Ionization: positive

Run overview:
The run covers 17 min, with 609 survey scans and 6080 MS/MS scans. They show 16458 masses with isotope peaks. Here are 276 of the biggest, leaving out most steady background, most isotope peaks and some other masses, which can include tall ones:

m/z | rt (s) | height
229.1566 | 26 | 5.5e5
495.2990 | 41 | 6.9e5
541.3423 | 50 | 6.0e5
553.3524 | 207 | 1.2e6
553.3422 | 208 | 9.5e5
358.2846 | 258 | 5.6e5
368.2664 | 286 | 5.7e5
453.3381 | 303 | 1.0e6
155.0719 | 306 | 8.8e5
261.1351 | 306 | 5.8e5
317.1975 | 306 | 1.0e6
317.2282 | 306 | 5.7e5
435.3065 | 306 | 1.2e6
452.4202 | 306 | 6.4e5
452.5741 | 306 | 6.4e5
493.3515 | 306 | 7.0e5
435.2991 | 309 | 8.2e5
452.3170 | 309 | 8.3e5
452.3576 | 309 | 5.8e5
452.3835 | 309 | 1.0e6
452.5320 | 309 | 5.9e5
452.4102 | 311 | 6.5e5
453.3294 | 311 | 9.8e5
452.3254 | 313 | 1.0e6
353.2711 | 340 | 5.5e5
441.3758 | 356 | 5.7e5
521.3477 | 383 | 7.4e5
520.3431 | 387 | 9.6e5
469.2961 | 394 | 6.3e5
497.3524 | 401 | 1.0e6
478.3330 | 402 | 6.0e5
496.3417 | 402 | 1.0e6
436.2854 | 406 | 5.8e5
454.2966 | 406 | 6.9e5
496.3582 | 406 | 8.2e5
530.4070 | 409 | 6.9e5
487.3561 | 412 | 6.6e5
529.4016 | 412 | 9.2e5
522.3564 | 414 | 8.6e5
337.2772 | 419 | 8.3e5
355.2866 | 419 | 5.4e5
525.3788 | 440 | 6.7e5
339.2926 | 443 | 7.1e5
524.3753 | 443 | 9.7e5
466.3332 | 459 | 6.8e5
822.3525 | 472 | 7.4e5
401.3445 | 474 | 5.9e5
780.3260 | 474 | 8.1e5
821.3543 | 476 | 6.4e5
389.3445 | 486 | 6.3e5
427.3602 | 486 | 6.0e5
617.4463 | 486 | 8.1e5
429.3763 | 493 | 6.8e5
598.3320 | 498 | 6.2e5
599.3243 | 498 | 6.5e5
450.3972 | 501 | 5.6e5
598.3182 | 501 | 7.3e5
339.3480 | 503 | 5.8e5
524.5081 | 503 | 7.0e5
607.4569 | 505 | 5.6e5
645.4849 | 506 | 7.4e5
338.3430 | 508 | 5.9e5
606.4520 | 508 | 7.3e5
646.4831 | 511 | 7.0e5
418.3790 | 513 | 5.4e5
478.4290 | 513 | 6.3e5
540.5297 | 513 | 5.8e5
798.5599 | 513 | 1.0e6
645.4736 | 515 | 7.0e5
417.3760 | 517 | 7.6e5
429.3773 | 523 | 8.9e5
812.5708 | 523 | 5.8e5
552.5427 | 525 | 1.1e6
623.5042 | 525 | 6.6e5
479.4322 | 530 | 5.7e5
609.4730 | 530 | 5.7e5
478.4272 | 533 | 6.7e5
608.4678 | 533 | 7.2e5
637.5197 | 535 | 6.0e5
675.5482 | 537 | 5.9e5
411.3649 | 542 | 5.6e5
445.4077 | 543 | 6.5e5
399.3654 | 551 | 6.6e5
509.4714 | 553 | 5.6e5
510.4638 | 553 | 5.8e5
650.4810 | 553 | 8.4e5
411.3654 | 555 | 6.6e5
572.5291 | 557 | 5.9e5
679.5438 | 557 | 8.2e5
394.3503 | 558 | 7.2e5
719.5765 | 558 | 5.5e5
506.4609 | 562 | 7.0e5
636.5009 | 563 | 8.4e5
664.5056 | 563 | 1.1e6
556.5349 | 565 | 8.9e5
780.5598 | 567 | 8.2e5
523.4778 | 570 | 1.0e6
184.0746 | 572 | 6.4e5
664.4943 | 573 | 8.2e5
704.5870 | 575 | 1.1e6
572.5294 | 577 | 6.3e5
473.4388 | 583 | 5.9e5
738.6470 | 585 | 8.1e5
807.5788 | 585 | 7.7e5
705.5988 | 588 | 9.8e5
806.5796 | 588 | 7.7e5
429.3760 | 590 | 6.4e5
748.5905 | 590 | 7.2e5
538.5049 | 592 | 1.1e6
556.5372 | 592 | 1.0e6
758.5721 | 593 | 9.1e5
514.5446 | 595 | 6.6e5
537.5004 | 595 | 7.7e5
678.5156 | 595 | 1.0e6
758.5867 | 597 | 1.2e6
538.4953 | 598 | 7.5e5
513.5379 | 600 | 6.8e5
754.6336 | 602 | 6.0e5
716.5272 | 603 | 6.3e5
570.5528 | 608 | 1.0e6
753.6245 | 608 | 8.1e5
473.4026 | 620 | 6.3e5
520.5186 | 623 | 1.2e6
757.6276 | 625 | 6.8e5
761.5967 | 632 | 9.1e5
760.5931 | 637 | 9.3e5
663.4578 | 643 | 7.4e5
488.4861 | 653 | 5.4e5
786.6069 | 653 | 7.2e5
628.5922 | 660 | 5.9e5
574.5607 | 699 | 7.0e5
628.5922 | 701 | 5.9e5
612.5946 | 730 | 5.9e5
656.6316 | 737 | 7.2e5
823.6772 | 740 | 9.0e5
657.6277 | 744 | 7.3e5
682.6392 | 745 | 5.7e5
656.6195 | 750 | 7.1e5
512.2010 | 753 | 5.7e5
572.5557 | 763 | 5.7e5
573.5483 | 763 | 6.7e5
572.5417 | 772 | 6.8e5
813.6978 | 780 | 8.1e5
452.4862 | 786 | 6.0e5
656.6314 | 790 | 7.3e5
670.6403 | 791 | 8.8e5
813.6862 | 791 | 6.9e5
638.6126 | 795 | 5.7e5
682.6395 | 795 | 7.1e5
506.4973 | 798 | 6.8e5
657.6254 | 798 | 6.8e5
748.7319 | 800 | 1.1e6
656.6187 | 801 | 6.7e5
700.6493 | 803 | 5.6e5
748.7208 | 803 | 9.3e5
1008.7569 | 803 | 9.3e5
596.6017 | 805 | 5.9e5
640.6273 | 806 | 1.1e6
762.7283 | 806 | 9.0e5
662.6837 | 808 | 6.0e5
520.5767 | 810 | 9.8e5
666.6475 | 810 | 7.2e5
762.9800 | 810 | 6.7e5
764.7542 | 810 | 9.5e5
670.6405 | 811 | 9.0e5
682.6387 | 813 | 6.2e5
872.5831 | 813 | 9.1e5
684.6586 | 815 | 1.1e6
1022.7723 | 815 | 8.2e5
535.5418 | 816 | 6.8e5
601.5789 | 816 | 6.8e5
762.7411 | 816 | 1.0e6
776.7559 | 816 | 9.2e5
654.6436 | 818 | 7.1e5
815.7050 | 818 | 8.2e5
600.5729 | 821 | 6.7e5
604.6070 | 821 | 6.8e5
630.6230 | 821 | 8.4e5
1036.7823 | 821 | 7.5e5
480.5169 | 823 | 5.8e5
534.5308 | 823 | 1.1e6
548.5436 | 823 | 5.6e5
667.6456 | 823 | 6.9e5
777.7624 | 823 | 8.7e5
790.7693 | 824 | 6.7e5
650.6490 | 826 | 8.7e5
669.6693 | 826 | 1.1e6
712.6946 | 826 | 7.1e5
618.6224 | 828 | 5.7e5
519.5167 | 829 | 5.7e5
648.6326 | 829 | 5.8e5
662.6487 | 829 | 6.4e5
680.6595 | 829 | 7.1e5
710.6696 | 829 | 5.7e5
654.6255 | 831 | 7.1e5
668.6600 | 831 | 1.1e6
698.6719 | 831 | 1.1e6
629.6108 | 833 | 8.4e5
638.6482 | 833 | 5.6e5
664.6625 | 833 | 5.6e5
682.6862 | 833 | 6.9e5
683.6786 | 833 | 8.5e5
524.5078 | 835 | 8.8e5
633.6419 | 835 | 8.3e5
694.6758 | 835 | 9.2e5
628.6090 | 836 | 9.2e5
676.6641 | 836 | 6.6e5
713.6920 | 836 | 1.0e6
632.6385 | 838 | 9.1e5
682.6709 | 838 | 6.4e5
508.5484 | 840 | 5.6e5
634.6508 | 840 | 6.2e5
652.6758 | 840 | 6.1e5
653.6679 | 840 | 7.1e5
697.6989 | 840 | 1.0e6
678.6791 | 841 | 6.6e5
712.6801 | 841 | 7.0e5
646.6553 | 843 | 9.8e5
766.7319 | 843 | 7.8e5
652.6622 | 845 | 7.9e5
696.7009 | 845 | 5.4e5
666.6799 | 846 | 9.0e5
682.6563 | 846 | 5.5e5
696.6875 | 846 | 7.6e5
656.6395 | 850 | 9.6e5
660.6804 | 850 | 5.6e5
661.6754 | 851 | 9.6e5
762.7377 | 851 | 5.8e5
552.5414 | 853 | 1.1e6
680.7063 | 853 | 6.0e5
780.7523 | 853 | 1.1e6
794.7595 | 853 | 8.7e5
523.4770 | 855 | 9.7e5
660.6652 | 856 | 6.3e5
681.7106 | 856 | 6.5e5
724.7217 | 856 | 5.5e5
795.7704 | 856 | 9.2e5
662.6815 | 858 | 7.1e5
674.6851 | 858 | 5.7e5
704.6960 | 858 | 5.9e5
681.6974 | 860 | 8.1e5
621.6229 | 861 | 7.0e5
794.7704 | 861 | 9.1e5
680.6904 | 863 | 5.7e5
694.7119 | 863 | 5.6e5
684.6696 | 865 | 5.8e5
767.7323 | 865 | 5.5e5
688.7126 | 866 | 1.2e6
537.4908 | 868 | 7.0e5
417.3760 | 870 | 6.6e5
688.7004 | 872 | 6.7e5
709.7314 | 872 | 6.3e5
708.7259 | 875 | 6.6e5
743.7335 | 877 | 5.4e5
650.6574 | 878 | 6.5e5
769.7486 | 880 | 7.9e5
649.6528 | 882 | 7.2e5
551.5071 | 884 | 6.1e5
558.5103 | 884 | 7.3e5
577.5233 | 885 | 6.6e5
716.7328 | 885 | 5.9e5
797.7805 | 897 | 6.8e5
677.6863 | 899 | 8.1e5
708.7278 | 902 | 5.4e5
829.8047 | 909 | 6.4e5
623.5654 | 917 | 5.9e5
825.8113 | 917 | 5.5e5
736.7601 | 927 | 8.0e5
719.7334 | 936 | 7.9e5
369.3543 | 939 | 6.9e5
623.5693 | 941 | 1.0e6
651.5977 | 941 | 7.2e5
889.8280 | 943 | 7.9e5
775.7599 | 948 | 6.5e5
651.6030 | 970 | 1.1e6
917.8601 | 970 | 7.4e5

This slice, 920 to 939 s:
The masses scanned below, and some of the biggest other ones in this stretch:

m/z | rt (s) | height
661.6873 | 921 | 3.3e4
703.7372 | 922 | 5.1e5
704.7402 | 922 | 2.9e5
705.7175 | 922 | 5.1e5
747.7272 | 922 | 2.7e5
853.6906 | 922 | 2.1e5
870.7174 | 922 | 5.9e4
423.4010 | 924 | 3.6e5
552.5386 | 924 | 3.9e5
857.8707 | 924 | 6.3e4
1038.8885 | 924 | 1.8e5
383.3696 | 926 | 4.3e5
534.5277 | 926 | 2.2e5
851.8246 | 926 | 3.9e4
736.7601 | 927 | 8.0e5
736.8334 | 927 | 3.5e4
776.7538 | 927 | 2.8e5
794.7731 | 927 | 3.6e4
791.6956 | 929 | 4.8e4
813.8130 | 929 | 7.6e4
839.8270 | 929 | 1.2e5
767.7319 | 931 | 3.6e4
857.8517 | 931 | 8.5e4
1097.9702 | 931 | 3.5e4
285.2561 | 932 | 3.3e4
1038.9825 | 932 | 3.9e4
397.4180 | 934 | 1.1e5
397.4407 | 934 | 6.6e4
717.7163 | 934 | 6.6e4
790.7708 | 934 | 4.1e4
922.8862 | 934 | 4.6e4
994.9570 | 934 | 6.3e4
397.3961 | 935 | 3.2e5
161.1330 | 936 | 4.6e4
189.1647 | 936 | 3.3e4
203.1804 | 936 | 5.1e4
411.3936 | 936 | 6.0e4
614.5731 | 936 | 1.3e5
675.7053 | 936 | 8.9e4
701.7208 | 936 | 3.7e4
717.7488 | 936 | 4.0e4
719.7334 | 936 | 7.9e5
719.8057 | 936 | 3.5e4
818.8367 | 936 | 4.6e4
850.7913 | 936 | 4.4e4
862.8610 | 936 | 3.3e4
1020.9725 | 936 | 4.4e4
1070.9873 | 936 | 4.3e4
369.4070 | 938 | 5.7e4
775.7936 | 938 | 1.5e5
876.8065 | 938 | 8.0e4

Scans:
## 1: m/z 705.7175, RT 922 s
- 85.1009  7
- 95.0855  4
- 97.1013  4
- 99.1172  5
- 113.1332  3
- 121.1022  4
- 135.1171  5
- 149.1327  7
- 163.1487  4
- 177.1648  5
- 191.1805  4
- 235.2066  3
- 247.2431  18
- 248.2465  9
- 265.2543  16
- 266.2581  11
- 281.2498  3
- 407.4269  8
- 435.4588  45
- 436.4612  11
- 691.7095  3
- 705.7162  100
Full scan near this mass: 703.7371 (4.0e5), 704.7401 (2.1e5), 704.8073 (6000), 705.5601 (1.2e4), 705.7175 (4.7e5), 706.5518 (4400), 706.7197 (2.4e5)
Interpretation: Candidate ion formulas, none certain: C47H93O3+ 0.66. If right, neutral C47H92O3, [M+H]+. If C47H93O3+: assigned ions: 435.4588 C30H59O+, 407.4269 C28H55O+, 281.2498 C18H33O2+, 265.2543 C18H33O+, 247.2431 C18H31+, 235.2066 C16H27O+, 191.1805 C14H23+, 177.1648 C13H21+, 163.1487 C12H19+, 149.1327 C11H17+, 135.1171 C10H15+, 121.1022 C9H13+, 113.1332 C8H17+, 99.1172 C7H15+, 97.1013 C7H13+, 95.0855 C7H11+, 85.1009 C6H13+.

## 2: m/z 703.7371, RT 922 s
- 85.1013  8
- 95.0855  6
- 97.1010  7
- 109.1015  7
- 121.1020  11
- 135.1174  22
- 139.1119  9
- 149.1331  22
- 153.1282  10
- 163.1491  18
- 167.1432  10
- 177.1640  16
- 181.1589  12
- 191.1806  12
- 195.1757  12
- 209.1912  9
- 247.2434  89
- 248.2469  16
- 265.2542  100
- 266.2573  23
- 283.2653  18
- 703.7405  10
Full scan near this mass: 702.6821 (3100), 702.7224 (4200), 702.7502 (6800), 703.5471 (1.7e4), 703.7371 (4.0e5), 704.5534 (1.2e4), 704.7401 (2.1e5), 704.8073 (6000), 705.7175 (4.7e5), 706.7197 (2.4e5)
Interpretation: Candidate ion formulas, none certain: C48H95O2+ 0.86. If right, neutral C48H94O2, [M+H]+. If C48H95O2+: assigned ions: 283.2653 C18H35O2+, 265.2542 C18H33O+, 247.2434 C18H31+, 209.1912 C14H25O+, 195.1757 C13H23O+, 191.1806 C14H23+, 181.1589 C12H21O+, 177.1640 C13H21+, 167.1432 C11H19O+, 163.1491 C12H19+, 153.1282 C10H17O+, 149.1331 C11H17+, 139.1119 C9H15O+, 135.1174 C10H15+, 121.1020 C9H13+, 109.1015 C8H13+, 97.1010 C7H13+, 95.0855 C7H11+, 85.1013 C6H13+.

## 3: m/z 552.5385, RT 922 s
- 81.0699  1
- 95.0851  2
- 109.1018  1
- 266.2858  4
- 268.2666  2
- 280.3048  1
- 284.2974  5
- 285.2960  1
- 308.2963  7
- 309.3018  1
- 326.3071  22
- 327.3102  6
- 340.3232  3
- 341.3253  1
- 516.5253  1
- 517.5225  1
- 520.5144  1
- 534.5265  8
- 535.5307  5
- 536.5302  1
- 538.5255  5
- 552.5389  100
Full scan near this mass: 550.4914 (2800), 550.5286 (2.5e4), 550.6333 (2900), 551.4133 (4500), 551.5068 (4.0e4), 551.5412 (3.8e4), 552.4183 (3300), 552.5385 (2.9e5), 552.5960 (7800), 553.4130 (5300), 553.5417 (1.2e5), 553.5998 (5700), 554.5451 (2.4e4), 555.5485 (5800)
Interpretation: Lipid Cer 35:0;O3 (C35H71NO4, [M+H-H2O]+); chains and positions are not fixed.
Peak formulas, by exact mass: 552.5389: precursor | 534.5265: C35H68NO2+ (H2O lost) | 340.3232: C21H42NO2+ | 326.3071: C20H40NO2+ | 308.2963: C20H38NO+ | 284.2974: C18H38NO+ | 266.2858: C18H36N+ | 109.1018: C8H13+ | 95.0851: C7H11+

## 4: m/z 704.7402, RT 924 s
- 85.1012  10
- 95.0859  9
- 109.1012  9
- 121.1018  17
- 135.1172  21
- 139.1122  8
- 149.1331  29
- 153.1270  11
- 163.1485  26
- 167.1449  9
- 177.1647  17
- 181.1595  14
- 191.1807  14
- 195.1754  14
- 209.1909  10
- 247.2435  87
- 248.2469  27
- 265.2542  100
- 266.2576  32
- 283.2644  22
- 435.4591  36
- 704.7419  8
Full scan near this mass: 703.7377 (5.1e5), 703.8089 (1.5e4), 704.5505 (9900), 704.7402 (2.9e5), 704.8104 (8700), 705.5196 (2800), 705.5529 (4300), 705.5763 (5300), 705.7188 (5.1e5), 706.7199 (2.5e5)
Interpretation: Fragments with one fitting formula: 163.1485 C12H19+, 149.1331 C11H17+, 135.1172 C10H15+, 121.1018 C9H13+, 109.1012 C8H13+, 95.0859 C7H11+, 85.1012 C6H13+.

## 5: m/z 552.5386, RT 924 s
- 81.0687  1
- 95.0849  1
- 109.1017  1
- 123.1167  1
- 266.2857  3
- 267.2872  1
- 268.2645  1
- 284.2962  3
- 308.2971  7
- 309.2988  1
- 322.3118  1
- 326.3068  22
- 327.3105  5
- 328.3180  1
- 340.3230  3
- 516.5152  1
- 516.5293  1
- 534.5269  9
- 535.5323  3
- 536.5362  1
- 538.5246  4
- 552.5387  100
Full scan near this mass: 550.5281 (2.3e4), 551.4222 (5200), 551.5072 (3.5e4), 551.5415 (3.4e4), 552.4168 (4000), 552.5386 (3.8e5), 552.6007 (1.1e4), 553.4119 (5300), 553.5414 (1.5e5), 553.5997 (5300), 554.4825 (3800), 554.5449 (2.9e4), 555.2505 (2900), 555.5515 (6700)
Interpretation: Lipid Cer 35:0;O3 (C35H71NO4, [M+H-H2O]+); chains and positions are not fixed.
Peak formulas, by exact mass: 552.5387: precursor | 538.5246: C34H68NO3+ (CH2 lost) | 534.5269: C35H68NO2+ (H2O lost) | 340.3230: C21H42NO2+ | 326.3068: C20H40NO2+ | 308.2971: C20H38NO+ | 284.2962: C18H38NO+ | 266.2857: C18H36N+ | 123.1167: C9H15+ | 109.1017: C8H13+

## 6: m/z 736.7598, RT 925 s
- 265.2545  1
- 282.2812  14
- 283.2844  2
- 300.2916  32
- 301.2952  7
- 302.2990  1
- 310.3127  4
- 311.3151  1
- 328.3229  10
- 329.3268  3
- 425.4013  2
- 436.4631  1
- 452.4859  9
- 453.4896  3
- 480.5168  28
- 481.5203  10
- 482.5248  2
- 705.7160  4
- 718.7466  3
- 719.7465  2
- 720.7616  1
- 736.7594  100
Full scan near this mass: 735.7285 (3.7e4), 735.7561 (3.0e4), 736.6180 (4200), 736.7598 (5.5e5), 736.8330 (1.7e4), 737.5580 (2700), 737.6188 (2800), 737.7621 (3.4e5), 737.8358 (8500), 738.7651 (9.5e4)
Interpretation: Ion formula probably C48H98NO3+.
Peak formulas, by exact mass: 736.7594: precursor | 718.7466: C48H96NO2+ (H2O lost) | 705.7160: C47H93O3+ (CH5N lost) | 480.5168: C32H66NO+ | 452.4859: C30H62NO+ | 425.4013: C27H53O3+ | 328.3229: C20H42NO2+ | 310.3127: C20H40NO+ | 300.2916: C18H38NO2+ | 282.2812: C18H36NO+

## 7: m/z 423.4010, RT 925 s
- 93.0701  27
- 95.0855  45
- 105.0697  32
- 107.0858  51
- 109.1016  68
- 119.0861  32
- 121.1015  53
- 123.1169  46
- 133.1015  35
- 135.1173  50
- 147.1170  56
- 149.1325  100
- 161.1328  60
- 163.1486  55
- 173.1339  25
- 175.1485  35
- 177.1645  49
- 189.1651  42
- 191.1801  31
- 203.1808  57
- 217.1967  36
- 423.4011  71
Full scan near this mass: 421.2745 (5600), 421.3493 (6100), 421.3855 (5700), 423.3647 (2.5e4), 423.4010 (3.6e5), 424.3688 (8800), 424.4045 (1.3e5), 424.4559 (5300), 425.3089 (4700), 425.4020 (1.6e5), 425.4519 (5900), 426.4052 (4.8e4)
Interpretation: Ion formula probably C31H51+.
Peak formulas, by exact mass: 423.4011: precursor | 217.1967: C16H25+ | 203.1808: C15H23+ | 191.1801: C14H23+ | 189.1651: C14H21+ | 177.1645: C13H21+ | 175.1485: C13H19+ | 173.1339: C13H17+ | 163.1486: C12H19+ | 161.1328: C12H17+ | 149.1325: C11H17+ | 147.1170: C11H15+ | 135.1173: C10H15+ | 133.1015: C10H13+ | 123.1169: C9H15+ | 121.1015: C9H13+ | 119.0861: C9H11+ | 109.1016: C8H13+ | 107.0858: C8H11+ | 105.0697: C8H9+ | 95.0855: C7H11+ | 93.0701: C7H9+

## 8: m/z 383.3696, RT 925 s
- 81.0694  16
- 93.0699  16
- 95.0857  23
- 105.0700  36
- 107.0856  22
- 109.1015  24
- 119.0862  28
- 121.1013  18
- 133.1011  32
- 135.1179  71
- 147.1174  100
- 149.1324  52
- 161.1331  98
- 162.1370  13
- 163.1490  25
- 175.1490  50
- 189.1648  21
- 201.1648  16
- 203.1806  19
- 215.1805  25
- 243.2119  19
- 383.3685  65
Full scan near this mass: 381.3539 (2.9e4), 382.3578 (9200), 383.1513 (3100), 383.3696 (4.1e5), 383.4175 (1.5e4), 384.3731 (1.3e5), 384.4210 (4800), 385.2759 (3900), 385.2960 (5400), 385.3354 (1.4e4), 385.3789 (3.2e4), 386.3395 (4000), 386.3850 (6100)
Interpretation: The ion is C28H47+. Likely class: Steroids and steroid derivatives.
Peak formulas, by exact mass: 383.3685: precursor | 243.2119: C18H27+ | 215.1805: C16H23+ | 203.1806: C15H23+ | 201.1648: C15H21+ | 189.1648: C14H21+ | 175.1490: C13H19+ | 163.1490: C12H19+ | 161.1331: C12H17+ | 149.1324: C11H17+ | 147.1174: C11H15+ | 135.1179: C10H15+ | 133.1011: C10H13+ | 121.1013: C9H13+ | 119.0862: C9H11+ | 109.1015: C8H13+ | 107.0856: C8H11+ | 105.0700: C8H9+ | 95.0857: C7H11+ | 93.0699: C7H9+ | 81.0694: C6H9+

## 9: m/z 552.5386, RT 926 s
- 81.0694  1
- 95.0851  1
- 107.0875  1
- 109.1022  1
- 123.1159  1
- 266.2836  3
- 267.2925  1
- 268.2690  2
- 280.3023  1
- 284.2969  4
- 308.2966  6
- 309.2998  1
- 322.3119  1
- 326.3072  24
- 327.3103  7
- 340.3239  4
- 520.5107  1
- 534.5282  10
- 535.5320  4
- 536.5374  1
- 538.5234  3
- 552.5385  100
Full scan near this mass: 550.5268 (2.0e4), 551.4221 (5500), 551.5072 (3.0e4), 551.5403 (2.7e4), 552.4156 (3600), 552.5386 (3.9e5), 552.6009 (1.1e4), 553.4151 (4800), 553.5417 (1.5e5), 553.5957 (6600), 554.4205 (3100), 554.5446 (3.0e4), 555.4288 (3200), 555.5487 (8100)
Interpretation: Lipid Cer 35:0;O3 (C35H71NO4, [M+H-H2O]+); chains and positions are not fixed.
Peak formulas, by exact mass: 552.5385: precursor | 538.5234: C34H68NO3+ (CH2 lost) | 534.5282: C35H68NO2+ (H2O lost) | 520.5107: C34H66NO2+ (CH4O lost) | 340.3239: C21H42NO2+ | 326.3072: C20H40NO2+ | 322.3119: C21H40NO+ | 308.2966: C20H38NO+ | 284.2969: C18H38NO+ | 266.2836: C18H36N+ | 95.0851: C7H11+

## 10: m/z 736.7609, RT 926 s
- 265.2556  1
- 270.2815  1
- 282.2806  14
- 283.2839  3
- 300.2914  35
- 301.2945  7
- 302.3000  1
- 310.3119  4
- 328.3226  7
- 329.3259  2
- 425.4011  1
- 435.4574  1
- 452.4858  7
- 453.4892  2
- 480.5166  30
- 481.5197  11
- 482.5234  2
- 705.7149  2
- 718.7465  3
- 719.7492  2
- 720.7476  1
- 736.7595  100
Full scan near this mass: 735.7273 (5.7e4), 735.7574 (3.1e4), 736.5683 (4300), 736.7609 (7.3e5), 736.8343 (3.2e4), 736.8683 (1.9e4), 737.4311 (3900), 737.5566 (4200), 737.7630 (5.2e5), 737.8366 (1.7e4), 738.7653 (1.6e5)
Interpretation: Ion formula probably C48H98NO3+.
Peak formulas, by exact mass: 736.7595: precursor | 718.7465: C48H96NO2+ (H2O lost) | 705.7149: C47H93O3+ (CH5N lost) | 480.5166: C32H66NO+ | 452.4858: C30H62NO+ | 328.3226: C20H42NO2+ | 310.3119: C20H40NO+ | 300.2914: C18H38NO2+ | 282.2806: C18H36NO+

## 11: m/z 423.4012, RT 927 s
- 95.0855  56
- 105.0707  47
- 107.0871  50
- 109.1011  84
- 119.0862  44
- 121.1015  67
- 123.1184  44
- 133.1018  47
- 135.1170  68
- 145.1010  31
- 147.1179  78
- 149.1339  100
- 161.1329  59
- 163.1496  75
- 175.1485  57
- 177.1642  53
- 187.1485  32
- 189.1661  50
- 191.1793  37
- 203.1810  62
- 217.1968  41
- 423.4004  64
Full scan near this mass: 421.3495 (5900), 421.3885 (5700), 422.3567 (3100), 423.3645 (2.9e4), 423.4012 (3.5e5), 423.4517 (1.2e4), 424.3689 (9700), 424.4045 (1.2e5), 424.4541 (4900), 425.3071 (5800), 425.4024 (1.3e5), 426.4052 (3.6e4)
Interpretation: The ion is C31H51+.
Peak formulas, by exact mass: 423.4004: precursor | 217.1968: C16H25+ | 203.1810: C15H23+ | 191.1793: C14H23+ | 187.1485: C14H19+ | 177.1642: C13H21+ | 175.1485: C13H19+ | 163.1496: C12H19+ | 161.1329: C12H17+ | 149.1339: C11H17+ | 147.1179: C11H15+ | 145.1010: C11H13+ | 135.1170: C10H15+ | 133.1018: C10H13+ | 121.1015: C9H13+ | 119.0862: C9H11+ | 109.1011: C8H13+ | 105.0707: C8H9+ | 95.0855: C7H11+

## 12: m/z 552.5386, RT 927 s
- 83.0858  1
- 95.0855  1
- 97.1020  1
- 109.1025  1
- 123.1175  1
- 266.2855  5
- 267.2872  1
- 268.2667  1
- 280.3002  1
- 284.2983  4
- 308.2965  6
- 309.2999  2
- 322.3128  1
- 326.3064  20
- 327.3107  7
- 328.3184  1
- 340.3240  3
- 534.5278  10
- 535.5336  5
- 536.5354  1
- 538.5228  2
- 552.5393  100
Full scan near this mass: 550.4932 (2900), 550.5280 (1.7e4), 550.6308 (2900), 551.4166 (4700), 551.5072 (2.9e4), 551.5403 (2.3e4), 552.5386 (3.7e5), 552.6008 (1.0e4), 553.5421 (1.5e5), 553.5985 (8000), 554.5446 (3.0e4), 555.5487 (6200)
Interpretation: Lipid Cer 35:0;O3 (C35H71NO4, [M+H-H2O]+); chains and positions are not fixed.
Peak formulas, by exact mass: 552.5393: precursor | 538.5228: C34H68NO3+ (CH2 lost) | 534.5278: C35H68NO2+ (H2O lost) | 340.3240: C21H42NO2+ | 326.3064: C20H40NO2+ | 308.2965: C20H38NO+ | 266.2855: C18H36N+ | 123.1175: C9H15+ | 109.1025: C8H13+ | 95.0855: C7H11+

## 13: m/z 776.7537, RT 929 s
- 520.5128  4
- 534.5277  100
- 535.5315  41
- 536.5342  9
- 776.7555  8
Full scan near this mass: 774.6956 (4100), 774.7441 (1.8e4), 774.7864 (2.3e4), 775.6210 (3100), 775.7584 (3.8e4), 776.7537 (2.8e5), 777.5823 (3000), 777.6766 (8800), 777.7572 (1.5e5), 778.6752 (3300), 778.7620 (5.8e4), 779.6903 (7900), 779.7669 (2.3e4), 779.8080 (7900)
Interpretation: Ion formula probably C50H98NO4+.
Peak formulas, by exact mass: 776.7555: precursor | 534.5277: C35H68NO2+

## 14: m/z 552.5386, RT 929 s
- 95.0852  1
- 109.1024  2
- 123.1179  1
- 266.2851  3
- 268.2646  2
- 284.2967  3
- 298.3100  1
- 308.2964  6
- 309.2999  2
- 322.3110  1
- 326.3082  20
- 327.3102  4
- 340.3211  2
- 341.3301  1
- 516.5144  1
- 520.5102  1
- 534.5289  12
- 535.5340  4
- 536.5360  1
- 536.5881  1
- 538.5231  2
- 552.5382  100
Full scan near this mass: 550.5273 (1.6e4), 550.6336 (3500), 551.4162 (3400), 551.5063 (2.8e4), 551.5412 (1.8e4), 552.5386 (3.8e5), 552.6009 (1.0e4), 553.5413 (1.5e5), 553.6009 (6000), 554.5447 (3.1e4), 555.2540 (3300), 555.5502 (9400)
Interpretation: Lipid Cer 35:0;O3 (C35H71NO4, [M+H-H2O]+); chains and positions are not fixed.
Peak formulas, by exact mass: 552.5382: precursor | 538.5231: C34H68NO3+ (CH2 lost) | 534.5289: C35H68NO2+ (H2O lost) | 340.3211: C21H42NO2+ | 326.3082: C20H40NO2+ | 308.2964: C20H38NO+ | 298.3100: C19H40NO+ | 284.2967: C18H38NO+ | 268.2646: C17H34NO+ | 266.2851: C18H36N+ | 123.1179: C9H15+ | 109.1024: C8H13+ | 95.0852: C7H11+

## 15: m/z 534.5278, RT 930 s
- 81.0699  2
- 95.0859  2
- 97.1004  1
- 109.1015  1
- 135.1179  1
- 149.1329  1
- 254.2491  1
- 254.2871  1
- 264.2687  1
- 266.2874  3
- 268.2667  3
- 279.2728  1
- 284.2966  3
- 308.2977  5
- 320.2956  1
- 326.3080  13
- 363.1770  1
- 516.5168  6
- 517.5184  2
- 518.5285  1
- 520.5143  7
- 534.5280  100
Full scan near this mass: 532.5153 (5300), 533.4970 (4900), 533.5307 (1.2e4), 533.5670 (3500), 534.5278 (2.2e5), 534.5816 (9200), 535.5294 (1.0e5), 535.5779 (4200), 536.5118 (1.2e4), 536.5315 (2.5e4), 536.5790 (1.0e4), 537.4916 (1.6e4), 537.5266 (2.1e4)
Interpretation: The ion is C35H68NO2+.
Peak formulas, by exact mass: 534.5280: precursor | 516.5168: C35H66NO+ (H2O lost) | 326.3080: C20H40NO2+ | 320.2956: C21H38NO+ | 308.2977: C20H38NO+ | 284.2966: C18H38NO+ | 264.2687: C18H34N+ | 254.2491: C16H32NO+ | 149.1329: C11H17+ | 135.1179: C10H15+ | 109.1015: C8H13+ | 95.0859: C7H11+ | 81.0699: C6H9+

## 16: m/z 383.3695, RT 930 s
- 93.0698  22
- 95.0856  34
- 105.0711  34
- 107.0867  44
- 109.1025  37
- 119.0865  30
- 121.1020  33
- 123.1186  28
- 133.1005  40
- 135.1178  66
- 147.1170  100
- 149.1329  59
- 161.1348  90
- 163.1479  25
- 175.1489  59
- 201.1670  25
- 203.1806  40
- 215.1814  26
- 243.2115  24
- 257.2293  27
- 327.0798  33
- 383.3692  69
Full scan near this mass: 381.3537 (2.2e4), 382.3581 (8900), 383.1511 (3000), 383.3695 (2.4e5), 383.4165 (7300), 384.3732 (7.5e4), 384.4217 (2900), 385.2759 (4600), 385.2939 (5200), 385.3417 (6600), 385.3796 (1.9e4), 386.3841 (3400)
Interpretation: The ion is C28H47+. Likely class: Steroids and steroid derivatives.
Peak formulas, by exact mass: 383.3692: precursor | 243.2115: C18H27+ | 215.1814: C16H23+ | 203.1806: C15H23+ | 175.1489: C13H19+ | 163.1479: C12H19+ | 149.1329: C11H17+ | 147.1170: C11H15+ | 135.1178: C10H15+ | 121.1020: C9H13+ | 119.0865: C9H11+ | 109.1025: C8H13+ | 107.0867: C8H11+ | 105.0711: C8H9+ | 95.0856: C7H11+ | 93.0698: C7H9+

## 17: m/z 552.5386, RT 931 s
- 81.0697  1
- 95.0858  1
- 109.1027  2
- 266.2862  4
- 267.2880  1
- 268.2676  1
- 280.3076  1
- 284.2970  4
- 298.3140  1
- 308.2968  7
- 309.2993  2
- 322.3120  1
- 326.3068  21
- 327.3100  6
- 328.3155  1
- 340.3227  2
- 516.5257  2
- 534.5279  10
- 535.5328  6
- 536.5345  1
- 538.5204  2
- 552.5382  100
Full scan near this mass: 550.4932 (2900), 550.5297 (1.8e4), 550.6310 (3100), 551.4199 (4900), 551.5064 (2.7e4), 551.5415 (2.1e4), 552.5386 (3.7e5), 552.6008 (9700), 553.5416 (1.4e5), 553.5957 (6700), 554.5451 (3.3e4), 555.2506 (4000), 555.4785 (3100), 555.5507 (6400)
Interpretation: Lipid Cer 35:0;O3 (C35H71NO4, [M+H-H2O]+); chains and positions are not fixed.
Peak formulas, by exact mass: 552.5382: precursor | 538.5204: C34H68NO3+ (CH2 lost) | 534.5279: C35H68NO2+ (H2O lost) | 340.3227: C21H42NO2+ | 326.3068: C20H40NO2+ | 322.3120: C21H40NO+ | 308.2968: C20H38NO+ | 284.2970: C18H38NO+ | 266.2862: C18H36N+ | 95.0858: C7H11+ | 81.0697: C6H9+

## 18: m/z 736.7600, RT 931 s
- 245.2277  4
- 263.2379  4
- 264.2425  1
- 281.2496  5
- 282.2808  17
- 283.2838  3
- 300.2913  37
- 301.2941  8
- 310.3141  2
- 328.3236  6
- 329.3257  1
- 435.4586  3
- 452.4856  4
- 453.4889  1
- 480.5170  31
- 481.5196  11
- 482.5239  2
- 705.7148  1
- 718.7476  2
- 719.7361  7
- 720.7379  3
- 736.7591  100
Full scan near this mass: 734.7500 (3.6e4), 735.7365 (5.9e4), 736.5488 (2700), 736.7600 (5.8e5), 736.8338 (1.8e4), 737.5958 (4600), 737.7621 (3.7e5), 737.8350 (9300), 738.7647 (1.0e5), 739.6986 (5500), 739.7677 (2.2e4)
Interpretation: Ion formula probably C48H98NO3+.
Peak formulas, by exact mass: 736.7591: precursor | 718.7476: C48H96NO2+ (H2O lost) | 480.5170: C32H66NO+ | 452.4856: C30H62NO+ | 435.4586: C30H59O+ | 328.3236: C20H42NO2+ | 300.2913: C18H38NO2+ | 282.2808: C18H36NO+ | 281.2496: C18H33O2+ | 263.2379: C18H31O+ | 245.2277: C18H29+

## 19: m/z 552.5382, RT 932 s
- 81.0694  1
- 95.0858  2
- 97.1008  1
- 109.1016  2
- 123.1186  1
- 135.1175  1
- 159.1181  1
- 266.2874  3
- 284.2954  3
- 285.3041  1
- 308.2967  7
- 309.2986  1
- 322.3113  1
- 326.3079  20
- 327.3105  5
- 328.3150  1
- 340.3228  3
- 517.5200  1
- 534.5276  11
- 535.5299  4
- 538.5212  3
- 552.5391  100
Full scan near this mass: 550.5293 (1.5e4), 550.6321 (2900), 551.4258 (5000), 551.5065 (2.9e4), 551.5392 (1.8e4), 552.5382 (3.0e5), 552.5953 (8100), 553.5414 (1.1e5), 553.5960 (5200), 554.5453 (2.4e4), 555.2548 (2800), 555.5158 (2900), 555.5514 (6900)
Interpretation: Lipid Cer 35:0;O3 (C35H71NO4, [M+H-H2O]+); chains and positions are not fixed.
Peak formulas, by exact mass: 552.5391: precursor | 538.5212: C34H68NO3+ (CH2 lost) | 534.5276: C35H68NO2+ (H2O lost) | 340.3228: C21H42NO2+ | 326.3079: C20H40NO2+ | 322.3113: C21H40NO+ | 308.2967: C20H38NO+ | 284.2954: C18H38NO+ | 159.1181: C12H15+ | 135.1175: C10H15+ | 109.1016: C8H13+ | 97.1008: C7H13+ | 95.0858: C7H11+

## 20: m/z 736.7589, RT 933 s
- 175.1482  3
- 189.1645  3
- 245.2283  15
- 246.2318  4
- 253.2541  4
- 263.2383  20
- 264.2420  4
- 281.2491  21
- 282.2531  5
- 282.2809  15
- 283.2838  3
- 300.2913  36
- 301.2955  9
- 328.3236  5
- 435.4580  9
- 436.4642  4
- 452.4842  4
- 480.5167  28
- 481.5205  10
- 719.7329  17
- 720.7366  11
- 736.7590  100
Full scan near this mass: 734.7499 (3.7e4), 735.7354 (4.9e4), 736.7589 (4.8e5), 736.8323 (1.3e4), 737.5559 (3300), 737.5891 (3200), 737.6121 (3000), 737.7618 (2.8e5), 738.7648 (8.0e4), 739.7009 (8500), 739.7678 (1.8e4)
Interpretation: Best formula C48H97NO3 as [M+H]+; not identified further.
Peak formulas, by exact mass: 736.7590: precursor | 719.7329: C48H95O3+ (NH3 lost) | 480.5167: C32H66NO+ | 452.4842: C30H62NO+ | 435.4580: C30H59O+ | 328.3236: C20H42NO2+ | 300.2913: C18H38NO2+ | 282.2809: C18H36NO+ | 281.2491: C18H33O2+ | 263.2383: C18H31O+ | 253.2541: C17H33O+ | 245.2283: C18H29+ | 189.1645: C14H21+ | 175.1482: C13H19+

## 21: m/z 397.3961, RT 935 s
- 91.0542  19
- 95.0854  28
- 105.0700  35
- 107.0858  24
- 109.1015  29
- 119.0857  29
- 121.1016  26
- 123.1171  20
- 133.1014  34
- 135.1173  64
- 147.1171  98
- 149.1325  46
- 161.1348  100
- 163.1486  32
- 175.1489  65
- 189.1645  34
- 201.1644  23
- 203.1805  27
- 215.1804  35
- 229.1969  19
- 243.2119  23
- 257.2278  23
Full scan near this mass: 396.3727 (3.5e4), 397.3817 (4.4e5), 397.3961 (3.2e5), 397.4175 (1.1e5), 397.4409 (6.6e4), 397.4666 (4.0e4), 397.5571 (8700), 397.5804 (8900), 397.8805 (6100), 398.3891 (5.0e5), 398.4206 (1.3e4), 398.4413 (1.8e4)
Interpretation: Fragments with one fitting formula: 163.1486 C12H19+, 149.1325 C11H17+, 147.1171 C11H15+, 135.1173 C10H15+, 133.1014 C10H13+, 123.1171 C9H15+, 121.1016 C9H13+, 119.0857 C9H11+, 109.1015 C8H13+, 107.0858 C8H11+, 105.0700 C8H9+, 95.0854 C7H11+, 91.0542 C7H7+. The spectrum may be mixed.

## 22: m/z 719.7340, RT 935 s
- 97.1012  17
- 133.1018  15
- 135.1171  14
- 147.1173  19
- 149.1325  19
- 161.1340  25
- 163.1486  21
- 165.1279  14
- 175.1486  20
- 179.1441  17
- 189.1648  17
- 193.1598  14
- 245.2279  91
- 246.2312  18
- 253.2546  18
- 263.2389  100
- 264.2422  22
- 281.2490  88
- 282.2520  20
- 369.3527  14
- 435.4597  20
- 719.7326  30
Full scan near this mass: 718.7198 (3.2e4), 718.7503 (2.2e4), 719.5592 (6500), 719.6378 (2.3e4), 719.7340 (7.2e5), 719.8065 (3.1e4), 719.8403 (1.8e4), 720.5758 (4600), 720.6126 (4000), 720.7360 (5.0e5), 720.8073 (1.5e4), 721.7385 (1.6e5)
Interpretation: Candidate ion formulas, none certain: C48H95O3+ 0.66. If right, neutral C48H94O3, [M+H]+. If C48H95O3+: peaks explained: 435.4597 C30H59O+, 369.3527 C27H45+, 281.2490 C18H33O2+, 263.2389 C18H31O+, 253.2546 C17H33O+, 245.2279 C18H29+, 193.1598 C13H21O+, 189.1648 C14H21+, 179.1441 C12H19O+, 175.1486 C13H19+, 165.1279 C11H17O+, 163.1486 C12H19+, 161.1340 C12H17+, 149.1325 C11H17+, 147.1173 C11H15+, 135.1171 C10H15+, 133.1018 C10H13+, 97.1012 C7H13+.

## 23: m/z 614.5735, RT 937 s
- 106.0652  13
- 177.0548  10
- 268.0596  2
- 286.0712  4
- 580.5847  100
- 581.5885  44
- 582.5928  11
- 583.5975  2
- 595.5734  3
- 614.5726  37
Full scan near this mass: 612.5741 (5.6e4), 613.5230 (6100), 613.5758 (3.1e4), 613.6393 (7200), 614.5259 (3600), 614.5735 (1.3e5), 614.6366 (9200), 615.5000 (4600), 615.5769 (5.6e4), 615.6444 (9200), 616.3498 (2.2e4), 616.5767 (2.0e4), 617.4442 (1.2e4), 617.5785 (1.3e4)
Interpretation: Mass differences fit H2S to 580.5847. Fragments with one fitting formula: 106.0652 C7H8N+.

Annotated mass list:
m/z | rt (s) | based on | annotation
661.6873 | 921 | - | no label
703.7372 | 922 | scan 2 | no label
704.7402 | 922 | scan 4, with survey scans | probably an isotope peak of 703.7372
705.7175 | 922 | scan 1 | no label
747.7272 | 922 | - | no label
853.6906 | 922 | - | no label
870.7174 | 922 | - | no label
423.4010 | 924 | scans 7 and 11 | tentatively C31H51+
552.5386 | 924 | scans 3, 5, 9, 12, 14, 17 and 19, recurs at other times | Cer 35:0;O3, C35H71NO4 [M+H-H2O]+ (perhaps background, or a peak's tail)
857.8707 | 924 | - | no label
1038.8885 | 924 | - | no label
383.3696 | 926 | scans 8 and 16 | C28H47+
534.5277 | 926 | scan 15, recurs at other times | C35H68NO2+ (perhaps background, or a peak's tail)
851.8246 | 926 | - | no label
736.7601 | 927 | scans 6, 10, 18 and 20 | probably C48H97NO3 [M+H]+
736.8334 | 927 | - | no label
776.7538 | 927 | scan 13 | tentatively C50H98NO4+
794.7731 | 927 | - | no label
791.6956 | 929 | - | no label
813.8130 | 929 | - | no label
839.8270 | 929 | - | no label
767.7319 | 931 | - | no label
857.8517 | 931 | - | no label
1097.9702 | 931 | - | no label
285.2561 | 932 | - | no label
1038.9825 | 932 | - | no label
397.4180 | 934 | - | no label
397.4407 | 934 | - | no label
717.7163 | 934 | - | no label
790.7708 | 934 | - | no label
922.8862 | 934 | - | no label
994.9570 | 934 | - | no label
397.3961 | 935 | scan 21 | no label
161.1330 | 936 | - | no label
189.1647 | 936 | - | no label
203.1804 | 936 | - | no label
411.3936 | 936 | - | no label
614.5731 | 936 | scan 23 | no label
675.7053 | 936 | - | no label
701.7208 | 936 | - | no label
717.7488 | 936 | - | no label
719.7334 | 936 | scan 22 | no label
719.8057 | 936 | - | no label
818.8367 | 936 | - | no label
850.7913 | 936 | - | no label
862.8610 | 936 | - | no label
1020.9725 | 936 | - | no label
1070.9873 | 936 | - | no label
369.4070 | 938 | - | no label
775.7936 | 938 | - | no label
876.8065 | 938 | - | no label